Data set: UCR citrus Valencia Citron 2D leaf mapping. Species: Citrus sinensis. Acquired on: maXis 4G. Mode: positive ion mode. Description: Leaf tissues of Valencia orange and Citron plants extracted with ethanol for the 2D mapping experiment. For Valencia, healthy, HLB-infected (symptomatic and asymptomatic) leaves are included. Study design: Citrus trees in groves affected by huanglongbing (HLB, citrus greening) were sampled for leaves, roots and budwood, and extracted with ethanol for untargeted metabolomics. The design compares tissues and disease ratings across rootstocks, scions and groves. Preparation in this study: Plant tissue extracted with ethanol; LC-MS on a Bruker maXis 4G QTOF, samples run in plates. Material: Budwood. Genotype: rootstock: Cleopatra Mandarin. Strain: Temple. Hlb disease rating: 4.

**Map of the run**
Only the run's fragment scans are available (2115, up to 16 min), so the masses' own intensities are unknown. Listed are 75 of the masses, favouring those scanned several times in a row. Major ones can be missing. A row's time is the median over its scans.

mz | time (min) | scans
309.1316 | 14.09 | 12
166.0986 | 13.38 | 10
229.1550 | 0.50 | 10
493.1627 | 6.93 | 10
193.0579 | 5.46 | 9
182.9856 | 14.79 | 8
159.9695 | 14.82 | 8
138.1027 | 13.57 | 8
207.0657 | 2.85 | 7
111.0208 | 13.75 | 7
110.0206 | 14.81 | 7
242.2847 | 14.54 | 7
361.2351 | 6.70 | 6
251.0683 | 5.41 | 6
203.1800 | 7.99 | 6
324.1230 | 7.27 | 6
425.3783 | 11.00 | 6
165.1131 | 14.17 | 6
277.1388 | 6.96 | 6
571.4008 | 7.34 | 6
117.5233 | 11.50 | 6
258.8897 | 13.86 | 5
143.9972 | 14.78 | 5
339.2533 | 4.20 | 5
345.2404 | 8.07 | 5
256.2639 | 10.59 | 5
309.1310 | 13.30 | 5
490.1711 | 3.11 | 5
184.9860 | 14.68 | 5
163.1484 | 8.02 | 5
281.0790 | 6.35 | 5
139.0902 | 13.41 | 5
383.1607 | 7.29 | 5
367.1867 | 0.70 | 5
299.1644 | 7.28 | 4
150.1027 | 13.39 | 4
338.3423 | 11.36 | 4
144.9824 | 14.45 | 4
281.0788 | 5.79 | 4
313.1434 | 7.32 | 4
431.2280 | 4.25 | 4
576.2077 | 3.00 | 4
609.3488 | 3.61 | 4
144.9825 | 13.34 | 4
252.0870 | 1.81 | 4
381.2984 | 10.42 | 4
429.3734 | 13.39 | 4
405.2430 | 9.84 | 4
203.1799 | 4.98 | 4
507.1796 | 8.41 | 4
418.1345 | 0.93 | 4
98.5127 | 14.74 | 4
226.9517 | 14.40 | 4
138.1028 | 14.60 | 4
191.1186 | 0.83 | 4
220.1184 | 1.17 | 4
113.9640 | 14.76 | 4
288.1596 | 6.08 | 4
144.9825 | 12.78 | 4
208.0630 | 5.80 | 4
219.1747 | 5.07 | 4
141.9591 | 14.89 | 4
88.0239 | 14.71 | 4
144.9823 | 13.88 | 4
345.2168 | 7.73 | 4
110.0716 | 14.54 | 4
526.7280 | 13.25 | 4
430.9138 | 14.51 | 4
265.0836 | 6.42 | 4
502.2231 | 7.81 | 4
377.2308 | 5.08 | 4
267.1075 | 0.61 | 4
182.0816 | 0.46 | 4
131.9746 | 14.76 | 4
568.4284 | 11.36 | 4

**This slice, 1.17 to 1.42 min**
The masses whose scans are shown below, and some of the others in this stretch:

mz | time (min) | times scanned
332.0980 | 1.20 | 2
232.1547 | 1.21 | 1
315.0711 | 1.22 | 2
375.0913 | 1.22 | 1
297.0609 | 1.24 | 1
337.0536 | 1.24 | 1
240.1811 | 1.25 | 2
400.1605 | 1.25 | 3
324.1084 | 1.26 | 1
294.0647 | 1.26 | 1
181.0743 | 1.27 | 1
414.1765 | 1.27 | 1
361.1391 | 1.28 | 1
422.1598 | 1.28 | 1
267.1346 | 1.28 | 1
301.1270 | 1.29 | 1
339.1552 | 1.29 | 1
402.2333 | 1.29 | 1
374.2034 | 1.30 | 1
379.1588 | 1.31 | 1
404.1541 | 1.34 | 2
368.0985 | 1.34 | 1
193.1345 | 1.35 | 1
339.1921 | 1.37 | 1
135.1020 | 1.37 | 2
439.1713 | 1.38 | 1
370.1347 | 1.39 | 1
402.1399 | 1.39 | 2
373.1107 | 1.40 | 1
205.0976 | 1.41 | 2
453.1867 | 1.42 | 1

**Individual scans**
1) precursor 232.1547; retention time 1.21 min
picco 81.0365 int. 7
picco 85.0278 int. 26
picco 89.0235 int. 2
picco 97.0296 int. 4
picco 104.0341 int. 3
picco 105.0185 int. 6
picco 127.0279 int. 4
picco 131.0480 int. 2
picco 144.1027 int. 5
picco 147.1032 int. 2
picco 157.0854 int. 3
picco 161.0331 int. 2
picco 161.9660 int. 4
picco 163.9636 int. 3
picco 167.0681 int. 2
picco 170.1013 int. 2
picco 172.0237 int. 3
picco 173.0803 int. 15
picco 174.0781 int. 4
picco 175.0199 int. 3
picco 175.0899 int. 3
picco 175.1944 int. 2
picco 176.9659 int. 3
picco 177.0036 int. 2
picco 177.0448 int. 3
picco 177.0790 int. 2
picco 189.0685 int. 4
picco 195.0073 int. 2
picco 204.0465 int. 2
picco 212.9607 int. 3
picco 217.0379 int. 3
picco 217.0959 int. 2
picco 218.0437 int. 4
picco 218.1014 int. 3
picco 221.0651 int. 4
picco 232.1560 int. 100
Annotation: acylcarnitine; CAR 4:0; C11H21NO4; [M+H]+. Branching and the place of the chain on the backbone are not determined.
Peak assignments:
232.1560: C11H22NO4+ (precursor)
144.1027: C7H14NO2+ loss of C4H8O2
105.0185: C3H5O4+
104.0341: C3H6NO3+
97.0296: C5H5O2+
89.0235: C3H5O3+
85.0278: C4H5O2+

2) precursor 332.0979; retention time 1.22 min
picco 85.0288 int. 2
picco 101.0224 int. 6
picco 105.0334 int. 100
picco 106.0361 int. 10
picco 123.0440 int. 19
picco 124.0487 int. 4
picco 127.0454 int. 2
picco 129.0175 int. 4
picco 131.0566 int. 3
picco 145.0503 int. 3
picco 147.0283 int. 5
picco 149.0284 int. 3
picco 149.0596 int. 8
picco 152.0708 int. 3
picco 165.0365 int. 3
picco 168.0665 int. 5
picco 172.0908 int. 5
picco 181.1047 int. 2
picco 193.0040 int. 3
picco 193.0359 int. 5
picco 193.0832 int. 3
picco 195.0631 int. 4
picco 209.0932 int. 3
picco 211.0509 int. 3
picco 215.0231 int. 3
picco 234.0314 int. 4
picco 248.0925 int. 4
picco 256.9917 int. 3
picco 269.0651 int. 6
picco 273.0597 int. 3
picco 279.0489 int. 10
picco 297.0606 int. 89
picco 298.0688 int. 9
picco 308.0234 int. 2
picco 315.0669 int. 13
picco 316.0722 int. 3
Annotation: C13H18NO9+; most likely C13H14O9 as [M+NH4]+. No structure assigned.
Peak assignments:
297.0606: C13H13O8+ loss of H2O + NH3
193.0359: C6H9O7+
168.0665: C8H10NO3+
149.0596: C9H9O2+
147.0283: C5H7O5+
123.0440: C7H7O2+
105.0334: C7H5O+
Chance of each structure for C13H14O9 [M+NH4]+:
2-benzoyloxy-3,4,5-trihydroxyhexanedioic acid, O=C(OC(C(=O)O)C(O)C(O)C(O)C(=O)O)c1ccccc1 50%
O=C(OC(C(O)C(=O)O)C(O)C(O)C(=O)O)c1ccccc1 (in silico) 4%
other 46%

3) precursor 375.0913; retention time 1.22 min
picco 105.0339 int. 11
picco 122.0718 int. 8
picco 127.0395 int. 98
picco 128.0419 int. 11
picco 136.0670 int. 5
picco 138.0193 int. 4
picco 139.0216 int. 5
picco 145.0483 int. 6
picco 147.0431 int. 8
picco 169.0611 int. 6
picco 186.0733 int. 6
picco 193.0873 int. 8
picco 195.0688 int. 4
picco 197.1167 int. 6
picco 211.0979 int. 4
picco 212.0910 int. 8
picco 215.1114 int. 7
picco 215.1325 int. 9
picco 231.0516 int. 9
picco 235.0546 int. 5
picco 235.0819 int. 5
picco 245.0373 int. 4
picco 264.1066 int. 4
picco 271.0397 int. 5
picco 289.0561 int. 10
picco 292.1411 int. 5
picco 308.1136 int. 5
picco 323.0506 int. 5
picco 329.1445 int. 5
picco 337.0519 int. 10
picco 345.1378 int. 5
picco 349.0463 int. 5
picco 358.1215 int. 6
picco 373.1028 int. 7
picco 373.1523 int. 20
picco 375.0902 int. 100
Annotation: Small ions: 169.0611 C7H9N2O3+, 127.0395 C6H7O3+, 122.0718 C6H8N3+. Formula: undetermined. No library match.

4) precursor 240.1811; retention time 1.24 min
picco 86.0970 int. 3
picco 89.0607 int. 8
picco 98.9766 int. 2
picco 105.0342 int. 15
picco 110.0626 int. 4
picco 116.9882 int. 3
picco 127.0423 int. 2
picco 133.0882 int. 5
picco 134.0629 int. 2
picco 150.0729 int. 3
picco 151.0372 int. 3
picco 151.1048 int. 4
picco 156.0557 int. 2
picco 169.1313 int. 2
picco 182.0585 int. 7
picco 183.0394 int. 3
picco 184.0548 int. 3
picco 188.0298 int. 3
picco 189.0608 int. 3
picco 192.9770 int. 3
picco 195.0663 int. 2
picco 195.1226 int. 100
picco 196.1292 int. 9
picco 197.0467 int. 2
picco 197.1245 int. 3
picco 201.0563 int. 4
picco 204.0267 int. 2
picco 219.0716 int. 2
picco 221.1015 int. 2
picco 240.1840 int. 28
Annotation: Ion formula probably C10H26NO5+. The call may need more than this one scan.
Peak assignments:
240.1840: C10H26NO5+ (precursor)
195.1226: C8H19O5+ loss of C2H7N
89.0607: C4H9O2+
Chance of each structure for C10H22O5 [M+NH4]+:
3,6,9,12-Tetraoxatetradecan-1-ol, CCOCCOCCOCCOCCO 36%
other 64%

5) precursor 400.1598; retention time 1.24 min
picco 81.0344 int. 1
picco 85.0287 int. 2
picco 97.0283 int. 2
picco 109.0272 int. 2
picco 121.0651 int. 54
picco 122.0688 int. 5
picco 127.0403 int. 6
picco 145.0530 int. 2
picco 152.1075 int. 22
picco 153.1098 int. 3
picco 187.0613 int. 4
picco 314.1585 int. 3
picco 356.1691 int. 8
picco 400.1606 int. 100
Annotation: C18H26NO9+; most likely C18H25NO9 as [M+H]+. No structure assigned. Likely class: Organooxygen compounds.
Peak assignments:
400.1606: C18H26NO9+ (precursor)
187.0613: C8H11O5+
152.1075: C9H14NO+
127.0403: C6H7O3+
121.0651: C8H9O+
Chance of each structure for C18H25NO9 [M+H]+:
CNCCc1ccc(OC2OC(COC(=O)CC(=O)O)C(O)C(O)C2O)cc1 (in silico) 22%
other 78%

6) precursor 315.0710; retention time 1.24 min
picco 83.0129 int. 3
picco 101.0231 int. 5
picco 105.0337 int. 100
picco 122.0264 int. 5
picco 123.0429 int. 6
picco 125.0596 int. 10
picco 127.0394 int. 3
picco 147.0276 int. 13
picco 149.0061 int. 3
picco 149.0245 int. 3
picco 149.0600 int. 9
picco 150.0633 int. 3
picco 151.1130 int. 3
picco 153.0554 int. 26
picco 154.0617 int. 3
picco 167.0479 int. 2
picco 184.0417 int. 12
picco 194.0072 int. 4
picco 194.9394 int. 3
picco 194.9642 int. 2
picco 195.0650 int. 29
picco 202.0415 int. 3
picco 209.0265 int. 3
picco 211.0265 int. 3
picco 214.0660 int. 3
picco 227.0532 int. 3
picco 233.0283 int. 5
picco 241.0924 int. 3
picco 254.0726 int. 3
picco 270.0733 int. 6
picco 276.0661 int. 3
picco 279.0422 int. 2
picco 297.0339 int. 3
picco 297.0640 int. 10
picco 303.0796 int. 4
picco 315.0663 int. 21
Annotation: Appears at about the same time as scan 2, and the two masses fit one molecule, C13H14O9, as [M+NH4]+ there and [M+H]+ here. Tentatively 2-benzoyloxy-3,4,5-trihydroxyhexanedioic acid, O=C(OC(C(=O)O)C(O)C(O)C(O)C(=O)O)c1ccccc1 (C13H14O9, [M+H]+).
Peak assignments:
195.0650: C10H11O4+
153.0554: C8H9O3+
149.0600: C9H9O2+
125.0596: C7H9O2+
105.0337: C7H5O+
101.0231: C4H5O3+
Chance of each structure for C13H14O9 [M+H]+:
2-benzoyloxy-3,4,5-trihydroxyhexanedioic acid, O=C(OC(C(=O)O)C(O)C(O)C(O)C(=O)O)c1ccccc1 53%
other 47%

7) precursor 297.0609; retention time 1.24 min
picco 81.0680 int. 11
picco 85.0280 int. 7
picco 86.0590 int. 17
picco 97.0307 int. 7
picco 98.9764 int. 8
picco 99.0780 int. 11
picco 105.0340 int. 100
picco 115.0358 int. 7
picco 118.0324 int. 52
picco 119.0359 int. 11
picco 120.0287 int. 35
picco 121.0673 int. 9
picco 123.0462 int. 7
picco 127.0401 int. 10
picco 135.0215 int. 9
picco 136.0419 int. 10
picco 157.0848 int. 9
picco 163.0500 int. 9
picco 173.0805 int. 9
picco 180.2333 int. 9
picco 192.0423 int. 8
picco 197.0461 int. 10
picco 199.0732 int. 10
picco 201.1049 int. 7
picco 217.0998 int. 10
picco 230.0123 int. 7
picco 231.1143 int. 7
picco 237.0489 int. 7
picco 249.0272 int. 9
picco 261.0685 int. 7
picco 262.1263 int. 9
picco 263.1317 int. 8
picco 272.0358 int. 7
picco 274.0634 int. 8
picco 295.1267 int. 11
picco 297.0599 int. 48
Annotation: Ion formula probably C13H13O8+.

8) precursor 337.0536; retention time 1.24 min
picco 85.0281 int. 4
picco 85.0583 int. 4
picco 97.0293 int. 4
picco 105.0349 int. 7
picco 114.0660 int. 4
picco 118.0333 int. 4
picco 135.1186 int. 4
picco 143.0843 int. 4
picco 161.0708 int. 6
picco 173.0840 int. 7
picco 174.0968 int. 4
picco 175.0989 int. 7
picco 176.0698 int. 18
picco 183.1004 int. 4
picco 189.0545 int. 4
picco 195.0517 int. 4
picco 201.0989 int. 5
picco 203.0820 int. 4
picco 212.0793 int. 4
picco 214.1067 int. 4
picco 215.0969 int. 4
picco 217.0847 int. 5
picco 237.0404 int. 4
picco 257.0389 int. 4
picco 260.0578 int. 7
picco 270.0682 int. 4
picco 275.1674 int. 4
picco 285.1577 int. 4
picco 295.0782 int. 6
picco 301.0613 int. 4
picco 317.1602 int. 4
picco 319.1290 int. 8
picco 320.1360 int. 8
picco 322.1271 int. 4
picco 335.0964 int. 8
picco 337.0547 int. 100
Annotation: Appears at about the same time as scan 6, and together they fit one molecule, C13H14O9, as [M+H]+ there and [M+Na]+ here. The ion is then C13H14NaO9+.

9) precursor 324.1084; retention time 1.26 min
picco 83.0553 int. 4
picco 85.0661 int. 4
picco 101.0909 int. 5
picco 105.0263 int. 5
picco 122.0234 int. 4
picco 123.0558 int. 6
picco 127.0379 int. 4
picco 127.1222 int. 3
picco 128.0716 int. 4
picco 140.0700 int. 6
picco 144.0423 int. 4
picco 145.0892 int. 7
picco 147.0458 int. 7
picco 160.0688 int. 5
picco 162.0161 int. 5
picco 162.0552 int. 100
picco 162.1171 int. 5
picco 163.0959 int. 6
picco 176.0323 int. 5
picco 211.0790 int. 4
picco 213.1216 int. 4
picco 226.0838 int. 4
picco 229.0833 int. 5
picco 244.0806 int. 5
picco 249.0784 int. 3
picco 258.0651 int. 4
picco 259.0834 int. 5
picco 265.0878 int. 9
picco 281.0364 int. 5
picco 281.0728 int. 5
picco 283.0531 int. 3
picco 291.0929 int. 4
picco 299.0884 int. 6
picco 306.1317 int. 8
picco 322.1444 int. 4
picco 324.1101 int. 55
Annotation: Ion formula probably C15H18NO7+.
Peak assignments:
324.1101: C15H18NO7+ (precursor)
162.0552: C9H8NO2+
122.0234: C6H4NO2+

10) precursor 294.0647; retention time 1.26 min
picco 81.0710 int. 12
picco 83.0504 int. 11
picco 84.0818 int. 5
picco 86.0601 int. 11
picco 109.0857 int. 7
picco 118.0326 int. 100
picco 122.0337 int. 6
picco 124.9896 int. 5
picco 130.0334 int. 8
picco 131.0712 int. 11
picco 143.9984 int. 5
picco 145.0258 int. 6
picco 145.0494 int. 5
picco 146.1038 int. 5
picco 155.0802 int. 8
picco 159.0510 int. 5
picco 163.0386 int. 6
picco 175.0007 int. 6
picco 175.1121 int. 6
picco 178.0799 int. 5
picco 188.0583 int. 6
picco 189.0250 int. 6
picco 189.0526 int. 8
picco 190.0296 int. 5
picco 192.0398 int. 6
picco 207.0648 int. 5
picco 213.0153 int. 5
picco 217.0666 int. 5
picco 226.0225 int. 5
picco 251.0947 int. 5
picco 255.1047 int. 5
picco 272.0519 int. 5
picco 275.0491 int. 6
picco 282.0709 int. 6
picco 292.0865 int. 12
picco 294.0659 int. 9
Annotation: Ion formula probably C10H16NO7S+.
Peak assignments:
294.0659: C10H16NO7S+ (precursor)
163.0386: C9H7O3+
145.0494: C6H9O4+
131.0712: C6H11O3+
130.0334: C5H8NOS+
118.0326: C4H8NOS+
86.0601: C4H8NO+
84.0818: C5H10N+
81.0710: C6H9+

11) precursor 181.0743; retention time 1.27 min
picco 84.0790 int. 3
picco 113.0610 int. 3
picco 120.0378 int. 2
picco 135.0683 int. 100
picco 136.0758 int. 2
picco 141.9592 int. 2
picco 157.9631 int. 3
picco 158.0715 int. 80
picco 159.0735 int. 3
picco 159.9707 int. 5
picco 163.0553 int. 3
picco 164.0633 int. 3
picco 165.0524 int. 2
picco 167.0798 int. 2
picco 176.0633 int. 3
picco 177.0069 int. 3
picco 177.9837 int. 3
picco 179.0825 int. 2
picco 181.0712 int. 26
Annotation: Precursor loses CH2O2 to 135.0683. Formula: undetermined. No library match.

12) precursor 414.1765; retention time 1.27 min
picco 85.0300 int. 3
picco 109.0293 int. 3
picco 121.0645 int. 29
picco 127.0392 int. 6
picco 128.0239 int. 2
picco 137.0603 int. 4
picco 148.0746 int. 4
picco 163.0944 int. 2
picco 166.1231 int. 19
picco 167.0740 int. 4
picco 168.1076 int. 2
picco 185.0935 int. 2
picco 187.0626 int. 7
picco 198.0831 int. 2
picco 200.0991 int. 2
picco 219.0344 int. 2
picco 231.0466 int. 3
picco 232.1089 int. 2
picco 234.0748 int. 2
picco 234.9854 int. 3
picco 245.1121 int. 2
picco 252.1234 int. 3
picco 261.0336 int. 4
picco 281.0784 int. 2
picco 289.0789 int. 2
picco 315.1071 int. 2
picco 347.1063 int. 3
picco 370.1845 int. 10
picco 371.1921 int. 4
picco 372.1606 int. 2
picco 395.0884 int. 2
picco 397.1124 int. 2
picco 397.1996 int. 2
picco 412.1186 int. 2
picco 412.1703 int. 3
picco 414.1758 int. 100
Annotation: Small ions: 166.1231 C10H16NO+, 127.0392 C6H7O3+, 109.0293 C6H5O2+. Formula: undetermined. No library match.

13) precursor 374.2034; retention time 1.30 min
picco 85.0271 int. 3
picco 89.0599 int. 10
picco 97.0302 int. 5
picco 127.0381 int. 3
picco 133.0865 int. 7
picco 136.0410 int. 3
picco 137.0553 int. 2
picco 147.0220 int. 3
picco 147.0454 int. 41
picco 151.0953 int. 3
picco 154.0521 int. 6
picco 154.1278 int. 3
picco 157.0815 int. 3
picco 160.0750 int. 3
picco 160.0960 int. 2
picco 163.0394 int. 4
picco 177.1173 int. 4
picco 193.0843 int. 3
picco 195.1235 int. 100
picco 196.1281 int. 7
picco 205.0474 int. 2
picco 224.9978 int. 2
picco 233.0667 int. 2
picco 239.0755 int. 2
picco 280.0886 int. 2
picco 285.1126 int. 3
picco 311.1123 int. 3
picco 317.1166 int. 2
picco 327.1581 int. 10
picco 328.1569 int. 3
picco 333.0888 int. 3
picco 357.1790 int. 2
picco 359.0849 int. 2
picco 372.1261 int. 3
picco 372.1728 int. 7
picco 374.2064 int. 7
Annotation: Small ions: 133.0865 C6H13O3+, 89.0599 C4H9O2+. Formula: undetermined. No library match.

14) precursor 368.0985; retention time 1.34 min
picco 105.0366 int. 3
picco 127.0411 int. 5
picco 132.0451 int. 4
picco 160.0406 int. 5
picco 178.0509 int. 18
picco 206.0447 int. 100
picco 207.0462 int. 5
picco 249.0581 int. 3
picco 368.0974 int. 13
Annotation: C16H18NO9+; most likely C16H17NO9 as [M+H]+. No structure assigned.
Peak assignments:
368.0974: C16H18NO9+ (precursor)
206.0447: C10H8NO4+
178.0509: C9H8NO3+
160.0406: C9H6NO2+
132.0451: C8H6NO+
Chance of each structure for C16H17NO9 [M+H]+:
Xanthurenate-8-O-glucoside, O=C(O)c1cc(O)c2cccc(OC3OC(CO)C(O)C(O)C3O)c2n1 16%
other 84%

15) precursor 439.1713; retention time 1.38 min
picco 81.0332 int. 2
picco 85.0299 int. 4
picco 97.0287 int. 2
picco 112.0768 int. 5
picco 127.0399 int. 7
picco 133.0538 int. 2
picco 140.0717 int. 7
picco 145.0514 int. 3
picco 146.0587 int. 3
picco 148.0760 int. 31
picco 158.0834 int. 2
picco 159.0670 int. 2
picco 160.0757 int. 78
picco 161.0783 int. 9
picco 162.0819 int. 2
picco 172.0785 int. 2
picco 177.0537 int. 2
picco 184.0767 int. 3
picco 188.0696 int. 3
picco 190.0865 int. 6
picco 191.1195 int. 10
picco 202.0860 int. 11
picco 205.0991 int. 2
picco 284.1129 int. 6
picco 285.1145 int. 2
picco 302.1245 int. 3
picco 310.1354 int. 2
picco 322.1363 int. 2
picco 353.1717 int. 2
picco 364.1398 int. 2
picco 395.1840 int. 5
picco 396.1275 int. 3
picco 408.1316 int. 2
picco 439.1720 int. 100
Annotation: C20H27N2O9+; most likely C20H26N2O9 as [M+H]+. No structure assigned.
Peak assignments:
439.1720: C20H27N2O9+ (precursor)
395.1840: C19H27N2O7+ loss of CO2
302.1245: C13H20NO7+
284.1129: C13H18NO6+
202.0860: C12H12NO2+
191.1195: C11H15N2O+
190.0865: C11H12NO2+
160.0757: C10H10NO+
148.0760: C9H10NO+
140.0717: C7H10NO2+
127.0399: C6H7O3+
112.0768: C6H10NO+
Chance of each structure for C20H26N2O9 [M+H]+:
CNCCc1c[nH]c2ccc(OC3OC(COC(=O)CC(=O)O)C(O)C(O)C3O)cc12 (in silico) 18%
other 82%

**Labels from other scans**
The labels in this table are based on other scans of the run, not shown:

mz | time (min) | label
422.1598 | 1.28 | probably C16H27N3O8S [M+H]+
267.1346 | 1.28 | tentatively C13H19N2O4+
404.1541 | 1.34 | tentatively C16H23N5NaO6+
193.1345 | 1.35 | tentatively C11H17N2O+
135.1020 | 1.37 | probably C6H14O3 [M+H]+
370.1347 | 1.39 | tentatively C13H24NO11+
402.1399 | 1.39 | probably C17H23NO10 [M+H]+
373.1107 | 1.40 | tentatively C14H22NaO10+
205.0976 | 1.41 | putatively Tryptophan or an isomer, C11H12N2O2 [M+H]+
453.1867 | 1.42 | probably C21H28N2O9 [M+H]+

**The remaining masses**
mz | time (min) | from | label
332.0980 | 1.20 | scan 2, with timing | probably [M+NH4]+ of the molecule that gives 315.0711 (C13H14O9)
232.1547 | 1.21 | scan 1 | CAR 4:0, C11H21NO4 [M+H]+
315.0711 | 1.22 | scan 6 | tentatively 2-benzoyloxy-3,4,5-trihydroxyhexanedioic acid, C13H14O9 [M+H]+
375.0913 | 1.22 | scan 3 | no label
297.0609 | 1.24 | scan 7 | tentatively C13H13O8+
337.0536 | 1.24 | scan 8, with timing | probably [M+Na]+ of the molecule that gives 315.0711 (C13H14O9)
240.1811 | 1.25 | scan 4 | tentatively C10H26NO5+
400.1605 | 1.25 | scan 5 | probably C18H25NO9 [M+H]+
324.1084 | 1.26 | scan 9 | tentatively C15H18NO7+
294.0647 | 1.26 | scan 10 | tentatively C10H16NO7S+
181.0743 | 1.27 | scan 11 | no label
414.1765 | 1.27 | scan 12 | no label
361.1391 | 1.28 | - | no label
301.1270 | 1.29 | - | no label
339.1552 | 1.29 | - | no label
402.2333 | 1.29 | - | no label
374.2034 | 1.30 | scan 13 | no label
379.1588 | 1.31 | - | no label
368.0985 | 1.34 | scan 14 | probably C16H17NO9 [M+H]+
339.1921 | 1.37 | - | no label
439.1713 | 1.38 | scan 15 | probably C20H26N2O9 [M+H]+

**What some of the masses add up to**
- At 1.22 min, 3 masses probably come from one molecule, tentatively 2-benzoyloxy-3,4,5-trihydroxyhexanedioic acid (C13H14O9): 315.0711 [M+H]+, 337.0536 [M+Na]+ and 332.0980 [M+NH4]+.